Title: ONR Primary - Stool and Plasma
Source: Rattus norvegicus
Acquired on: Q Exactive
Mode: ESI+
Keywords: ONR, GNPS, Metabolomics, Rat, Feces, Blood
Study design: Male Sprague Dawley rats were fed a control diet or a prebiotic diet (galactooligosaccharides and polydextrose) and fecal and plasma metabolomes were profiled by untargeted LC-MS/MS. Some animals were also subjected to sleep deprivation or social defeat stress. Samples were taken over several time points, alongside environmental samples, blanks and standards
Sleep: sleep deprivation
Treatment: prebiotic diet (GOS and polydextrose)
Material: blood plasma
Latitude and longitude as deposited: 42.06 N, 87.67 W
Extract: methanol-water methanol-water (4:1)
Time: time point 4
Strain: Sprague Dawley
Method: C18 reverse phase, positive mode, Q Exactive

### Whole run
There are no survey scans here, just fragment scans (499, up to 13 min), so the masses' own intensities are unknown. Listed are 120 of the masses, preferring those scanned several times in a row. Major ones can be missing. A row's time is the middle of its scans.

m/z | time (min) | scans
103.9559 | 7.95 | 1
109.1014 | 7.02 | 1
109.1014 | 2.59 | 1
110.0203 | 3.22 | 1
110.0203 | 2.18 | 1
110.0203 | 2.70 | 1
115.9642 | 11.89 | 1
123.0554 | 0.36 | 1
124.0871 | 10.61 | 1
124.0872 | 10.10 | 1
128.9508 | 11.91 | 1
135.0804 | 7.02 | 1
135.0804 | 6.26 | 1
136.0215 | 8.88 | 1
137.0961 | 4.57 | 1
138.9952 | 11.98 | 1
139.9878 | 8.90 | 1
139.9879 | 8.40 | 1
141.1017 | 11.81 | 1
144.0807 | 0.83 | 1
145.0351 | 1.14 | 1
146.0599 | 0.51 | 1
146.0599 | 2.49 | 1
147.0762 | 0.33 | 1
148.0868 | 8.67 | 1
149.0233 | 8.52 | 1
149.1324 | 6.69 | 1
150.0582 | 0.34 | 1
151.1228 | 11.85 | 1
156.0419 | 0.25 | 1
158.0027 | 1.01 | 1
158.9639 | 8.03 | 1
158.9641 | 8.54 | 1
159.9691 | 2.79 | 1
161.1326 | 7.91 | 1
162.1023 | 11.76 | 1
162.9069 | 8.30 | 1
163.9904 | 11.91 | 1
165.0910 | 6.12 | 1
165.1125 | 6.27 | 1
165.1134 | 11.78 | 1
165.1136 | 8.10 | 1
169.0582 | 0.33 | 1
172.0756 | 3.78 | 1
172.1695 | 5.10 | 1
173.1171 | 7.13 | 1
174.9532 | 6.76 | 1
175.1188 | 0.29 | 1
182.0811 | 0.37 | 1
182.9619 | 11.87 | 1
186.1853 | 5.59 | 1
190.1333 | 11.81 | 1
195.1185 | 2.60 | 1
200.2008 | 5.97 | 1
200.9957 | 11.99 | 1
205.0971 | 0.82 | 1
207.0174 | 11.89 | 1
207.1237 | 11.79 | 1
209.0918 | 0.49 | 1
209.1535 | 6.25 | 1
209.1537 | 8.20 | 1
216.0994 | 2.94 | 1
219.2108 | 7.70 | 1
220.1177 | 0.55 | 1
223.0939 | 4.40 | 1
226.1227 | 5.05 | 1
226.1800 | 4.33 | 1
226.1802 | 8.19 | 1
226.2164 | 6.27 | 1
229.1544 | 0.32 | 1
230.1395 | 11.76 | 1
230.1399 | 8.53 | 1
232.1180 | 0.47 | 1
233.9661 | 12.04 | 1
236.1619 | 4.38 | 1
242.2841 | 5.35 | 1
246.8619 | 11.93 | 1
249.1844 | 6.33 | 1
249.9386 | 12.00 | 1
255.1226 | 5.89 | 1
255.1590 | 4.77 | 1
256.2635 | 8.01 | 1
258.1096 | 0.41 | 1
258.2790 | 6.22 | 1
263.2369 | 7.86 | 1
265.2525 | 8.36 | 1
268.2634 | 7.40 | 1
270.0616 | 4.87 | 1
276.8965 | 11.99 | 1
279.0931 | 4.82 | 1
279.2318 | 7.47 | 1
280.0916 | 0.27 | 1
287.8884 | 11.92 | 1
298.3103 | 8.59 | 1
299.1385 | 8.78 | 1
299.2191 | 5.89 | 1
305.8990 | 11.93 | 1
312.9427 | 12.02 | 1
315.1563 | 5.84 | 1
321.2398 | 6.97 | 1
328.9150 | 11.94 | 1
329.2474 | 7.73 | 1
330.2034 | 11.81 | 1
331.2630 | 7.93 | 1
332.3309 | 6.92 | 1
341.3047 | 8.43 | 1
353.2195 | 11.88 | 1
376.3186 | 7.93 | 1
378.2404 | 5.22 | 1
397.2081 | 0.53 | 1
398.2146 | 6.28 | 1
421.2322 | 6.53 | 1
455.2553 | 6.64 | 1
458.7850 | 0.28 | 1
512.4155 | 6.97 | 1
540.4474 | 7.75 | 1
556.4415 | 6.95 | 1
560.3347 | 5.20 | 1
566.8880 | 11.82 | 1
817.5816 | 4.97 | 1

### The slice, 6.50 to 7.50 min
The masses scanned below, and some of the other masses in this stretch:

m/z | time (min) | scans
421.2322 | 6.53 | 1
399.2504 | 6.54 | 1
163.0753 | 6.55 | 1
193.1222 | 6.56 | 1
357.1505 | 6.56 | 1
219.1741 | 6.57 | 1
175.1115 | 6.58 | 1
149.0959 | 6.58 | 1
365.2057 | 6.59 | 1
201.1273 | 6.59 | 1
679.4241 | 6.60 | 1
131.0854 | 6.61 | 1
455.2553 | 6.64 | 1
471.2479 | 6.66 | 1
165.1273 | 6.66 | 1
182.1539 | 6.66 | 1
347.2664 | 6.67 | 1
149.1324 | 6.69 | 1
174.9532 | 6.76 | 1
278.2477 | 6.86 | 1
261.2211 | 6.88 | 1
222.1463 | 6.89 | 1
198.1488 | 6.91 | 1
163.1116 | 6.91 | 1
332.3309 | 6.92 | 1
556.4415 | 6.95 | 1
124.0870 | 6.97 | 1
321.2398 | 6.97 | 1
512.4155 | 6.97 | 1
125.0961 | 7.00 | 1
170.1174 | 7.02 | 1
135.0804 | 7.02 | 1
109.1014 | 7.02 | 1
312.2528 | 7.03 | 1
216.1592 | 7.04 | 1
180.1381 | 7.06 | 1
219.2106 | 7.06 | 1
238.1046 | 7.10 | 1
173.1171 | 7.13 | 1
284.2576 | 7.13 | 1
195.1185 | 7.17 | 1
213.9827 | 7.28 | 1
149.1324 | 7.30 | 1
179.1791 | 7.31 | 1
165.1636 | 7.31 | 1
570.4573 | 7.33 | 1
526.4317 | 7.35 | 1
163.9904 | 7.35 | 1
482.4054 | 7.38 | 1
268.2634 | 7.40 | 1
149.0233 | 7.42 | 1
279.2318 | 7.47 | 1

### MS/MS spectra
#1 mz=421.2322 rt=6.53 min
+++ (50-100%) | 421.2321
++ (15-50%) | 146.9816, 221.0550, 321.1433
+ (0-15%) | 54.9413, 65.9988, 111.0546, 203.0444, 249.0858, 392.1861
Ion C18H39NaO7P+, likely [M+Na]+ of C18H39O7P; structure open. Confidence 0.99. Class: Organic phosphoric acids and derivatives.
Peak formulas, by exact mass: m/z 146.9816 C2H5NaO4P+; m/z 203.0444 C6H13NaO4P+; m/z 221.0550 C6H15NaO5P+; m/z 421.2321 C18H39NaO7P+ precursor
Structure candidates for C18H39O7P [M+Na]+, most likely first: Tri(butoxyethyl)phosphate, CCCCOCCOP(=O)(OCCOCCCC)OCCOCCCC, p=17%; not listed, p=83%

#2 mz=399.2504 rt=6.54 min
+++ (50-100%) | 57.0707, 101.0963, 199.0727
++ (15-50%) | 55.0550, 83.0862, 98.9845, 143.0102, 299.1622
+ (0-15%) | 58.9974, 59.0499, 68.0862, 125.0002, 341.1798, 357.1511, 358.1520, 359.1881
Elutes with scan 1, and together they fit one molecule, C18H39O7P, as [M+Na]+ there and [M+H]+ here. Tri(butoxyethyl)phosphate, CCCCOCCOP(=O)(OCCOCCCC)OCCOCCCC; C18H39O7P, [M+H]+. No standard was run. Confidence 0.97. Class: Organic phosphoric acids and derivatives.
Peak formulas, by exact mass: m/z 55.0550 C4H7+; m/z 57.0707 C4H9+; m/z 59.0499 C3H7O+; m/z 83.0862 C6H11+; m/z 98.9845 H4O4P+; m/z 101.0963 C6H13O+; m/z 125.0002 C2H6O4P+; m/z 143.0102 C2H8O5P+; m/z 199.0727 C6H16O5P+; m/z 299.1622 C12H28O6P+
Structure candidates for C18H39O7P [M+H]+, most likely first: Tri(butoxyethyl)phosphate, CCCCOCCOP(=O)(OCCOCCCC)OCCOCCCC, p=97%; not listed, p=3%

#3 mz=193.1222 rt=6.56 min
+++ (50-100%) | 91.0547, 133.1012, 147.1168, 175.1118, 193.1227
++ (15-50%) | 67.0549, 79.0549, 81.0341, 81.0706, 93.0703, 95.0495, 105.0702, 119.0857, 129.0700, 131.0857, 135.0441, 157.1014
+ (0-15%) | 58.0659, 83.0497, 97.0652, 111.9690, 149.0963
The ion is C12H17O2+. Confidence 1.00.
Peak formulas, by exact mass: m/z 67.0549 C5H7+; m/z 79.0549 C6H7+; m/z 81.0341 C5H5O+; m/z 81.0706 C6H9+; m/z 83.0497 C5H7O+; m/z 91.0547 C7H7+; m/z 93.0703 C7H9+; m/z 95.0495 C6H7O+ (loss of C6H10O); m/z 97.0652 C6H9O+ (loss of C6H8O); m/z 105.0702 C8H9+ (loss of C4H8O2); m/z 119.0857 C9H11+ (loss of C3H6O2); m/z 129.0700 C10H9+; m/z 131.0857 C10H11+ (loss of C2H6O2); m/z 133.1012 C10H13+ (loss of C2H4O2); m/z 135.0441 C8H7O2+ (loss of C4H10); m/z 147.1168 C11H15+ (loss of CH2O2); m/z 149.0963 C10H13O+ (loss of C2H4O); m/z 157.1014 C12H13+ (loss of 2 H2O); m/z 175.1118 C12H15O+ (loss of H2O); m/z 193.1227 C12H17O2+ precursor

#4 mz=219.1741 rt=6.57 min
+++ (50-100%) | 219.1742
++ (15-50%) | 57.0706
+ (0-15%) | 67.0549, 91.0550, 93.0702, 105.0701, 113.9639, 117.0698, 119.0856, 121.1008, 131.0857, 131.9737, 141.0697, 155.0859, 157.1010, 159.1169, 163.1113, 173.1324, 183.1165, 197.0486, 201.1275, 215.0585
Ion C15H23O+, likely [M+H]+ of C15H22O; structure open. Confidence 0.90.
Peak formulas, by exact mass: m/z 57.0706 C4H9+; m/z 67.0549 C5H7+; m/z 91.0550 C7H7+; m/z 93.0702 C7H9+; m/z 105.0701 C8H9+; m/z 117.0698 C9H9+; m/z 119.0856 C9H11+; m/z 121.1008 C9H13+ (loss of C6H10O); m/z 131.0857 C10H11+ (loss of C5H12O); m/z 157.1010 C12H13+; m/z 159.1169 C12H15+ (loss of C3H8O); m/z 163.1113 C11H15O+ (loss of C4H8); m/z 173.1324 C13H17+ (loss of C2H6O); m/z 219.1742 C15H23O+ precursor
Structure candidates for C15H22O [M+H]+, most likely first: 3,5-Di-tert-butylbenzaldehyde, CC(C)(C)c1cc(C=O)cc(C(C)(C)C)c1, p=15%; not listed, p=85%

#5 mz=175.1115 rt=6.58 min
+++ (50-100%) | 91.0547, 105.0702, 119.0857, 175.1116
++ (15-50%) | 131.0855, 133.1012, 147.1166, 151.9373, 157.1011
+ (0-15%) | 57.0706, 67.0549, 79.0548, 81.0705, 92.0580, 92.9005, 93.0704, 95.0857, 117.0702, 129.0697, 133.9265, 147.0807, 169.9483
The ion is C12H15O+. Confidence 1.00.
Peak formulas, by exact mass: m/z 57.0706 C4H9+; m/z 67.0549 C5H7+; m/z 79.0548 C6H7+ (loss of C6H8O); m/z 81.0705 C6H9+ (loss of C6H6O); m/z 91.0547 C7H7+ (loss of C5H8O); m/z 93.0704 C7H9+ (loss of C5H6O); m/z 95.0857 C7H11+ (loss of C5H4O); m/z 105.0702 C8H9+ (loss of C4H6O); m/z 117.0702 C9H9+ (loss of C3H6O); m/z 119.0857 C9H11+ (loss of C3H4O); m/z 129.0697 C10H9+ (loss of C2H6O); m/z 131.0855 C10H11+ (loss of C2H4O); m/z 133.1012 C10H13+ (loss of C2H2O); m/z 147.0807 C10H11O+ (loss of C2H4); m/z 147.1166 C11H15+ (loss of CO); m/z 157.1011 C12H13+ (loss of H2O); m/z 175.1116 C12H15O+ precursor

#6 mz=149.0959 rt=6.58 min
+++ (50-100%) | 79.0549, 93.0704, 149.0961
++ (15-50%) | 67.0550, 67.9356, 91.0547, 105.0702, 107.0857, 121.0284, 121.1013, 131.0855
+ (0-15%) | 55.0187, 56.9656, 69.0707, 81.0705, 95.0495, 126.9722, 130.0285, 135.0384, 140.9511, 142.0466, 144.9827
The ion is C10H13O+. Confidence 1.00.
Peak formulas, by exact mass: m/z 55.0187 C3H3O+ (loss of C7H10); m/z 67.0550 C5H7+ (loss of C5H6O); m/z 69.0707 C5H9+ (loss of C5H4O); m/z 79.0549 C6H7+ (loss of C4H6O); m/z 81.0705 C6H9+ (loss of C4H4O); m/z 91.0547 C7H7+ (loss of C3H6O); m/z 93.0704 C7H9+ (loss of C3H4O); m/z 95.0495 C6H7O+ (loss of C4H6); m/z 105.0702 C8H9+ (loss of C2H4O); m/z 107.0857 C8H11+ (loss of C2H2O); m/z 121.1013 C9H13+ (loss of CO); m/z 131.0855 C10H11+ (loss of H2O); m/z 149.0961 C10H13O+ precursor

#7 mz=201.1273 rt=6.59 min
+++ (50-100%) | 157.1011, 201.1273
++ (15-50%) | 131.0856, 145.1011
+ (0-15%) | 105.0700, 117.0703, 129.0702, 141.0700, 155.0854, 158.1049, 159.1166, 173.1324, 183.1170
The ion is C14H17O+. Confidence 1.00.
Peak formulas, by exact mass: m/z 105.0700 C8H9+ (loss of C6H8O); m/z 117.0703 C9H9+ (loss of C5H8O); m/z 129.0702 C10H9+ (loss of C4H8O); m/z 131.0856 C10H11+ (loss of C4H6O); m/z 141.0700 C11H9+ (loss of C3H8O); m/z 145.1011 C11H13+ (loss of C3H4O); m/z 155.0854 C12H11+ (loss of C2H6O); m/z 157.1011 C12H13+ (loss of C2H4O); m/z 159.1166 C12H15+ (loss of C2H2O); m/z 173.1324 C13H17+ (loss of CO); m/z 183.1170 C14H15+ (loss of H2O); m/z 201.1273 C14H17O+ precursor

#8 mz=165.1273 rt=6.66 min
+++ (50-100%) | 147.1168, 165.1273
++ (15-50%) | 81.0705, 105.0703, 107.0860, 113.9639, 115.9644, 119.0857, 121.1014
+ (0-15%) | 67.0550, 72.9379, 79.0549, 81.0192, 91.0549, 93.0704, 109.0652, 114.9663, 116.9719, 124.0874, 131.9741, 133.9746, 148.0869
The ion is C11H17O+. Confidence 1.00.
Peak formulas, by exact mass: m/z 67.0550 C5H7+ (loss of C6H10O); m/z 79.0549 C6H7+ (loss of C5H10O); m/z 81.0705 C6H9+ (loss of C5H8O); m/z 91.0549 C7H7+ (loss of C4H10O); m/z 93.0704 C7H9+ (loss of C4H8O); m/z 105.0703 C8H9+ (loss of C3H8O); m/z 107.0860 C8H11+ (loss of C3H6O); m/z 109.0652 C7H9O+ (loss of C4H8); m/z 119.0857 C9H11+ (loss of C2H6O); m/z 121.1014 C9H13+ (loss of C2H4O); m/z 147.1168 C11H15+ (loss of H2O); m/z 165.1273 C11H17O+ precursor

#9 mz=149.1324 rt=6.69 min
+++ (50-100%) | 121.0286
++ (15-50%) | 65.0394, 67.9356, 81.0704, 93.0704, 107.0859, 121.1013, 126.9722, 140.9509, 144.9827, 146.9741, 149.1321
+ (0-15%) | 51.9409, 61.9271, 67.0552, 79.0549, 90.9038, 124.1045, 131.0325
Ion formula probably C11H17+.

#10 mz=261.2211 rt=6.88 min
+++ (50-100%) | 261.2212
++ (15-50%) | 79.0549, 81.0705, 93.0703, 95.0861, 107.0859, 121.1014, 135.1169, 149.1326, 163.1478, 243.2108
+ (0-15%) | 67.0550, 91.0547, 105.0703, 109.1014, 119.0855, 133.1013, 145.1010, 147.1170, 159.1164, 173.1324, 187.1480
The ion is C18H29O+. Confidence 1.00.
Peak formulas, by exact mass: m/z 67.0550 C5H7+; m/z 79.0549 C6H7+; m/z 81.0705 C6H9+; m/z 91.0547 C7H7+; m/z 93.0703 C7H9+; m/z 95.0861 C7H11+; m/z 105.0703 C8H9+; m/z 107.0859 C8H11+; m/z 109.1014 C8H13+; m/z 119.0855 C9H11+; m/z 121.1014 C9H13+; m/z 133.1013 C10H13+; m/z 135.1169 C10H15+; m/z 145.1010 C11H13+; m/z 147.1170 C11H15+; m/z 149.1326 C11H17+; m/z 159.1164 C12H15+; m/z 163.1478 C12H19+ (loss of C6H10O); m/z 173.1324 C13H17+ (loss of C5H12O); m/z 187.1480 C14H19+ (loss of C4H10O); m/z 243.2108 C18H27+ (loss of H2O); m/z 261.2212 C18H29O+ precursor

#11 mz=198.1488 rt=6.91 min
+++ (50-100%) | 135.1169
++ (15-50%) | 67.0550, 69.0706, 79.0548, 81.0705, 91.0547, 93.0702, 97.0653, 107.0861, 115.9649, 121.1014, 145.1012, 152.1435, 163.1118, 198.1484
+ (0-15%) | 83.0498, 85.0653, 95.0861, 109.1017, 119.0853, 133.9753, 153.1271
The ion is C11H20NO2+. Confidence 1.00.
Peak formulas, by exact mass: m/z 67.0550 C5H7+; m/z 69.0706 C5H9+; m/z 79.0548 C6H7+; m/z 81.0705 C6H9+; m/z 83.0498 C5H7O+; m/z 85.0653 C5H9O+; m/z 91.0547 C7H7+; m/z 93.0702 C7H9+; m/z 95.0861 C7H11+; m/z 97.0653 C6H9O+; m/z 107.0861 C8H11+ (loss of C3H9NO2); m/z 109.1017 C8H13+ (loss of C3H7NO2); m/z 119.0853 C9H11+; m/z 121.1014 C9H13+ (loss of C2H7NO2); m/z 135.1169 C10H15+ (loss of CH5NO2); m/z 145.1012 C11H13+ (loss of 2 H2O + NH3); m/z 152.1435 C10H18N+ (loss of CH2O2); m/z 153.1271 C10H17O+ (loss of CH3NO); m/z 163.1118 C11H15O+ (loss of H2O + NH3); m/z 198.1484 C11H20NO2+ precursor

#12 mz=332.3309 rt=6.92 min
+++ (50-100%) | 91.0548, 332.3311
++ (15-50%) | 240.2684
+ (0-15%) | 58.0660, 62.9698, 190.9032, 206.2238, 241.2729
Benzyl-dimethyl-tetradecylammonium, CCCCCCCCCCCCCC[N+](C)(C)Cc1ccccc1 or a close isomer (C23H42N, [M]+). Confidence 0.96. Class: Benzene and substituted derivatives.
Peak formulas, by exact mass: m/z 58.0660 C3H8N+; m/z 91.0548 C7H7+; m/z 240.2684 C16H34N+ (loss of C7H8); m/z 332.3311 C23H42N+ precursor

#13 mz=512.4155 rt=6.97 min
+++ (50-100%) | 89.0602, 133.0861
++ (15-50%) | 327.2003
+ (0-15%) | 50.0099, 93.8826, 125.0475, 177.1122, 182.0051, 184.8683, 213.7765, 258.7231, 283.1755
Ion C26H58NO8+, likely [M+NH4]+ of C26H54O8; structure open. Confidence 0.95. Class: Organooxygen compounds.
Peak formulas, by exact mass: m/z 89.0602 C4H9O2+; m/z 133.0861 C6H13O3+; m/z 177.1122 C8H17O4+; m/z 283.1755 C12H27O7+

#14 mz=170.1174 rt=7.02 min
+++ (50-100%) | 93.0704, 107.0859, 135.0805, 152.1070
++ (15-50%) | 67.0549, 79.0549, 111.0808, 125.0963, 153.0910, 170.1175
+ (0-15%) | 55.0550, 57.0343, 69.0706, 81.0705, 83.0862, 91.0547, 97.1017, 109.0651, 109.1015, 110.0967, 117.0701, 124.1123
The ion is C9H16NO2+. Confidence 1.00.
Peak formulas, by exact mass: m/z 55.0550 C4H7+; m/z 57.0343 C3H5O+; m/z 67.0549 C5H7+; m/z 69.0706 C5H9+; m/z 79.0549 C6H7+ (loss of C3H9NO2); m/z 81.0705 C6H9+ (loss of C3H7NO2); m/z 83.0862 C6H11+ (loss of C3H5NO2); m/z 91.0547 C7H7+; m/z 93.0704 C7H9+ (loss of C2H7NO2); m/z 97.1017 C7H13+ (loss of C2H3NO2); m/z 107.0859 C8H11+ (loss of CH5NO2); m/z 109.0651 C7H9O+ (loss of C2H7NO); m/z 109.1015 C8H13+ (loss of CH3NO2); m/z 110.0967 C7H12N+ (loss of C2H4O2); m/z 111.0808 C7H11O+ (loss of C2H5NO); m/z 117.0701 C9H9+ (loss of 2 H2O + NH3); m/z 124.1123 C8H14N+ (loss of CH2O2); m/z 125.0963 C8H13O+ (loss of CH3NO); m/z 135.0805 C9H11O+ (loss of H2O + NH3); m/z 152.1070 C9H14NO+ (loss of H2O); m/z 153.0910 C9H13O2+ (loss of NH3); m/z 170.1175 C9H16NO2+ precursor

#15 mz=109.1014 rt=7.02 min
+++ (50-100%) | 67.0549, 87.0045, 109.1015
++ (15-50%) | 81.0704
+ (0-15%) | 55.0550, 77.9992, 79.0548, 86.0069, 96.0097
The ion is C8H13+. Confidence 1.00.
Peak formulas, by exact mass: m/z 55.0550 C4H7+ (loss of C4H6); m/z 67.0549 C5H7+ (loss of C3H6); m/z 79.0548 C6H7+ (loss of C2H6); m/z 81.0704 C6H9+ (loss of C2H4); m/z 109.1015 C8H13+ precursor

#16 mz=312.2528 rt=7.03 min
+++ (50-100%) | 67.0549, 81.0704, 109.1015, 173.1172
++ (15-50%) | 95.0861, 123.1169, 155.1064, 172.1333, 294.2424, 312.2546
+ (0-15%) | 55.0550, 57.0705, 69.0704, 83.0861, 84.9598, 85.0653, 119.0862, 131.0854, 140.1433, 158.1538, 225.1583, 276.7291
The ion is C18H34NO3+. Confidence 0.95.
Peak formulas, by exact mass: m/z 55.0550 C4H7+; m/z 57.0705 C4H9+; m/z 67.0549 C5H7+; m/z 69.0704 C5H9+; m/z 81.0704 C6H9+; m/z 83.0861 C6H11+; m/z 85.0653 C5H9O+; m/z 95.0861 C7H11+; m/z 109.1015 C8H13+; m/z 119.0862 C9H11+; m/z 123.1169 C9H15+; m/z 131.0854 C10H11+; m/z 140.1433 C9H18N+; m/z 155.1064 C9H15O2+; m/z 158.1538 C9H20NO+; m/z 172.1333 C9H18NO2+; m/z 173.1172 C9H17O3+; m/z 312.2546 C18H34NO3+ precursor

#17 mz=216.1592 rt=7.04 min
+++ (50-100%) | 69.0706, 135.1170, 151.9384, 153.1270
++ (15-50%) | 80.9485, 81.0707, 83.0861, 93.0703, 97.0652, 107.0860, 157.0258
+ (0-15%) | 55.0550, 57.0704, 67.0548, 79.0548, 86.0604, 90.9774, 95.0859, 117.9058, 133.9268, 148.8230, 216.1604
The ion is C11H22NO3+. Confidence 0.99.
Peak formulas, by exact mass: m/z 55.0550 C4H7+; m/z 57.0704 C4H9+; m/z 67.0548 C5H7+; m/z 69.0706 C5H9+; m/z 79.0548 C6H7+; m/z 81.0707 C6H9+; m/z 83.0861 C6H11+; m/z 86.0604 C4H8NO+; m/z 93.0703 C7H9+; m/z 95.0859 C7H11+; m/z 97.0652 C6H9O+; m/z 107.0860 C8H11+; m/z 135.1170 C10H15+; m/z 153.1270 C10H17O+ (loss of CH5NO2); m/z 216.1604 C11H22NO3+ precursor

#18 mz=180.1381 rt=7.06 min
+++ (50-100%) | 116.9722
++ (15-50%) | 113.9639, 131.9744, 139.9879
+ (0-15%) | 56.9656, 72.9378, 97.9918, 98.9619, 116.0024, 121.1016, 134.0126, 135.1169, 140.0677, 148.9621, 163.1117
Ion formula probably C11H18NO+. Much of the strong signal is not assigned to this ion.

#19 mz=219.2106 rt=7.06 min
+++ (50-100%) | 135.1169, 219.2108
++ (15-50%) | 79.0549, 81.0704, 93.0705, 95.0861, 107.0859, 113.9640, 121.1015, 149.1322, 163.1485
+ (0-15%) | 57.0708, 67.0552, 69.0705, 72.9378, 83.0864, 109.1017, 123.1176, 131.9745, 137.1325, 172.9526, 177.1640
The ion is C16H27+. Confidence 1.00.
Peak formulas, by exact mass: m/z 57.0708 C4H9+; m/z 67.0552 C5H7+; m/z 69.0705 C5H9+; m/z 79.0549 C6H7+; m/z 81.0704 C6H9+; m/z 83.0864 C6H11+; m/z 93.0705 C7H9+; m/z 95.0861 C7H11+; m/z 107.0859 C8H11+; m/z 109.1017 C8H13+; m/z 121.1015 C9H13+ (loss of C7H14); m/z 123.1176 C9H15+ (loss of C7H12); m/z 135.1169 C10H15+ (loss of C6H12); m/z 137.1325 C10H17+ (loss of C6H10); m/z 149.1322 C11H17+ (loss of C5H10); m/z 163.1485 C12H19+ (loss of C4H8); m/z 177.1640 C13H21+ (loss of C3H6); m/z 219.2108 C16H27+ precursor

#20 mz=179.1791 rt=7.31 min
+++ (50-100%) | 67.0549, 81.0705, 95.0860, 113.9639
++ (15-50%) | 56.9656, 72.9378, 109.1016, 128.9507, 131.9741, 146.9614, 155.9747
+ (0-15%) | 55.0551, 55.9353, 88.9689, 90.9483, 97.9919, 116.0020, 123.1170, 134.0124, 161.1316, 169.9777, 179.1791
The ion is C13H23+. A better scan would help confirm this.

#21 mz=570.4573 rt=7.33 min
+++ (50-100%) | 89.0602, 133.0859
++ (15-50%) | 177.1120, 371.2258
Ion C29H64NO9+, likely [M+NH4]+ of C29H60O9; structure open. Confidence 0.95. Class: Organooxygen compounds.
Peak formulas, by exact mass: m/z 89.0602 C4H9O2+; m/z 133.0859 C6H13O3+; m/z 177.1120 C8H17O4+
Structure candidates for C29H60O9 [M+NH4]+, most likely first: CCCCCCCCCCCC(C)OCCOCCOCCOCCOCCOCCOCCOCCO, p=26%; CCCCCCCCCCCCCOCCOCCOCCOCCOCCOCCOCCOCCO, p=14%; CCCCCCCCCCC(CC)OCCOCCOCCOCCOCCOCCOCCOCCO (in silico), p=4%; CCCCCCC(CCCCCC)OCCOCCOCCOCCOCCOCCOCCOCCO (in silico), p=3%; not listed, p=53%

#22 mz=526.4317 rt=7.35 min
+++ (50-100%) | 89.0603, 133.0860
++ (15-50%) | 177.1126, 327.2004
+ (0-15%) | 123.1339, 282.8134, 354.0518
Ion C27H60NO8+, likely [M+NH4]+ of C27H56O8; structure open. Confidence 0.98. Class: Organooxygen compounds.
Structure candidates for C27H56O8 [M+NH4]+, most likely first: CCCCCCCCCCCCCOCCOCCOCCOCCOCCOCCOCCO, p=19%; CCCCCCCCCCCC(C)OCCOCCOCCOCCOCCOCCOCCO (in silico), p=10%; not listed, p=71%

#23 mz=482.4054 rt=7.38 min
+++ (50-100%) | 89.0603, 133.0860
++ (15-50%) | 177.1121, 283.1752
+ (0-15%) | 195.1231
Ion C25H56NO7+, likely [M+NH4]+ of C25H52O7; structure open. Confidence 0.92. Class: Organooxygen compounds.
Peak formulas, by exact mass: m/z 195.1231 C8H19O5+; m/z 283.1752 C12H27O7+
Structure candidates for C25H52O7 [M+NH4]+, most likely first: CCCCCCCCCCCCCOCCOCCOCCOCCOCCOCCO, p=28%; CCCCCCCCCCCC(C)OCCOCCOCCOCCOCCOCCO (in silico), p=6%; not listed, p=66%

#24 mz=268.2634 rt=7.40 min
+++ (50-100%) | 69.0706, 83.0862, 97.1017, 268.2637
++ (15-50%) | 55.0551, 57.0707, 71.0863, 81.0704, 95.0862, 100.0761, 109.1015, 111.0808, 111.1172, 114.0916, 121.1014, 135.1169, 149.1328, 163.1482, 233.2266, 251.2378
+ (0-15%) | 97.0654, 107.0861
The ion is C17H34NO+. Confidence 1.00. Class: Fatty Acyls.
Peak formulas, by exact mass: m/z 55.0551 C4H7+; m/z 57.0707 C4H9+; m/z 69.0706 C5H9+; m/z 71.0863 C5H11+; m/z 81.0704 C6H9+; m/z 83.0862 C6H11+; m/z 95.0862 C7H11+; m/z 97.0654 C6H9O+; m/z 97.1017 C7H13+; m/z 100.0761 C5H10NO+; m/z 107.0861 C8H11+; m/z 109.1015 C8H13+; m/z 111.0808 C7H11O+; m/z 111.1172 C8H15+; m/z 114.0916 C6H12NO+; m/z 121.1014 C9H13+; m/z 135.1169 C10H15+; m/z 233.2266 C17H29+ (loss of H2O + NH3); m/z 251.2378 C17H31O+ (loss of NH3); m/z 268.2637 C17H34NO+ precursor

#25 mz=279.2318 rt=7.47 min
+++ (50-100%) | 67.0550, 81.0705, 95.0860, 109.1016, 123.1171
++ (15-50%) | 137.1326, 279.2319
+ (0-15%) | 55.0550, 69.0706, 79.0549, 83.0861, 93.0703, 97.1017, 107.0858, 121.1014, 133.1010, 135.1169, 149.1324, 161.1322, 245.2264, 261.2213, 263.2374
The ion is C18H31O2+. Confidence 1.00. Class: Fatty Acyls.
Peak formulas, by exact mass: m/z 55.0550 C4H7+; m/z 67.0550 C5H7+; m/z 69.0706 C5H9+; m/z 79.0549 C6H7+; m/z 81.0705 C6H9+; m/z 83.0861 C6H11+; m/z 93.0703 C7H9+; m/z 95.0860 C7H11+; m/z 97.1017 C7H13+; m/z 107.0858 C8H11+; m/z 109.1016 C8H13+; m/z 121.1014 C9H13+; m/z 123.1171 C9H15+; m/z 133.1010 C10H13+; m/z 135.1169 C10H15+; m/z 137.1326 C10H17+; m/z 149.1324 C11H17+; m/z 161.1322 C12H17+; m/z 261.2213 C18H29O+ (loss of H2O); m/z 279.2319 C18H31O2+ precursor

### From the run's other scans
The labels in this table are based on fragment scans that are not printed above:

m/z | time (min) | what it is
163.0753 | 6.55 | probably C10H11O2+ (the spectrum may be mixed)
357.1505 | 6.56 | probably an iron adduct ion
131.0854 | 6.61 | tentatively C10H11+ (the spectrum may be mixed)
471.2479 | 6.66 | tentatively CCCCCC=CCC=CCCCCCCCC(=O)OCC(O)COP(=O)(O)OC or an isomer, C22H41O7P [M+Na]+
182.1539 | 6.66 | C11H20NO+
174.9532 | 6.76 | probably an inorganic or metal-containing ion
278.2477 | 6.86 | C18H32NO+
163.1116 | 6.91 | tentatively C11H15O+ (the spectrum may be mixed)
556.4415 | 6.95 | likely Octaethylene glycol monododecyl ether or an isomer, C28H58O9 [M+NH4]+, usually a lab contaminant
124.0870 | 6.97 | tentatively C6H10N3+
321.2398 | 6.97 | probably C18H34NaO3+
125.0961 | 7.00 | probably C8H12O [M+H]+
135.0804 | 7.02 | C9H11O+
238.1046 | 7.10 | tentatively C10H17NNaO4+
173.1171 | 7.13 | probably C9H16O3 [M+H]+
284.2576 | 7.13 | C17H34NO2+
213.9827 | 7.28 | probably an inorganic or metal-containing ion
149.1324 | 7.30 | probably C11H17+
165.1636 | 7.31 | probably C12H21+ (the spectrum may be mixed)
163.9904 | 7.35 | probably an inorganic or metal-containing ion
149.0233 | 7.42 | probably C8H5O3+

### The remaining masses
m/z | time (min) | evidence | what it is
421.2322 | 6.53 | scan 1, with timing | probably [M+Na]+ of the molecule that gives 399.2504 (Tri(butoxyethyl)phosphate), usually a lab contaminant
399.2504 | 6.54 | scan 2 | Tri(butoxyethyl)phosphate, C18H39O7P [M+H]+, usually a lab contaminant
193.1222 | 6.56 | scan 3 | C12H17O2+
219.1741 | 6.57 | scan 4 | probably C15H22O [M+H]+
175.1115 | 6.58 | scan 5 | C12H15O+
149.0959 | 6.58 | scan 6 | C10H13O+
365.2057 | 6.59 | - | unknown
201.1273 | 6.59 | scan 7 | C14H17O+
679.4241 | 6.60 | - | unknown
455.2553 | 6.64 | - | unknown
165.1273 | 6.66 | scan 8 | C11H17O+
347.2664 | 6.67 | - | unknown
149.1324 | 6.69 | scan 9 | tentatively C11H17+
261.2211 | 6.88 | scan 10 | C18H29O+
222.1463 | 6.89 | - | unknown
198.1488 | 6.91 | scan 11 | C11H20NO2+
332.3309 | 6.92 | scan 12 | Benzyl-dimethyl-tetradecylammonium or an isomer, C23H42N [M]+, usually a lab contaminant
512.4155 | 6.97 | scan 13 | probably C26H54O8 [M+NH4]+
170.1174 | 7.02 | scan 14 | C9H16NO2+
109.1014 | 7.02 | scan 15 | C8H13+
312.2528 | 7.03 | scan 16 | C18H34NO3+
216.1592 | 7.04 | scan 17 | C11H22NO3+
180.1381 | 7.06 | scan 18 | tentatively C11H18NO+ (the spectrum may be mixed)
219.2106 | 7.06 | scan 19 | C16H27+
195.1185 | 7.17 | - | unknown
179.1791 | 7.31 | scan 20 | probably C13H23+
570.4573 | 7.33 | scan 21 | probably C29H60O9 [M+NH4]+
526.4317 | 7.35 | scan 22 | probably C27H56O8 [M+NH4]+
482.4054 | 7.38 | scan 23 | probably C25H52O7 [M+NH4]+
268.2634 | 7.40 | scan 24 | C17H34NO+
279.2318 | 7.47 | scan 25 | C18H31O2+

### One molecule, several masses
- At 6.54 min, 2 masses probably come from one molecule, Tri(butoxyethyl)phosphate (C18H39O7P), usually a lab contaminant: 399.2504 [M+H]+ and 421.2322 [M+Na]+.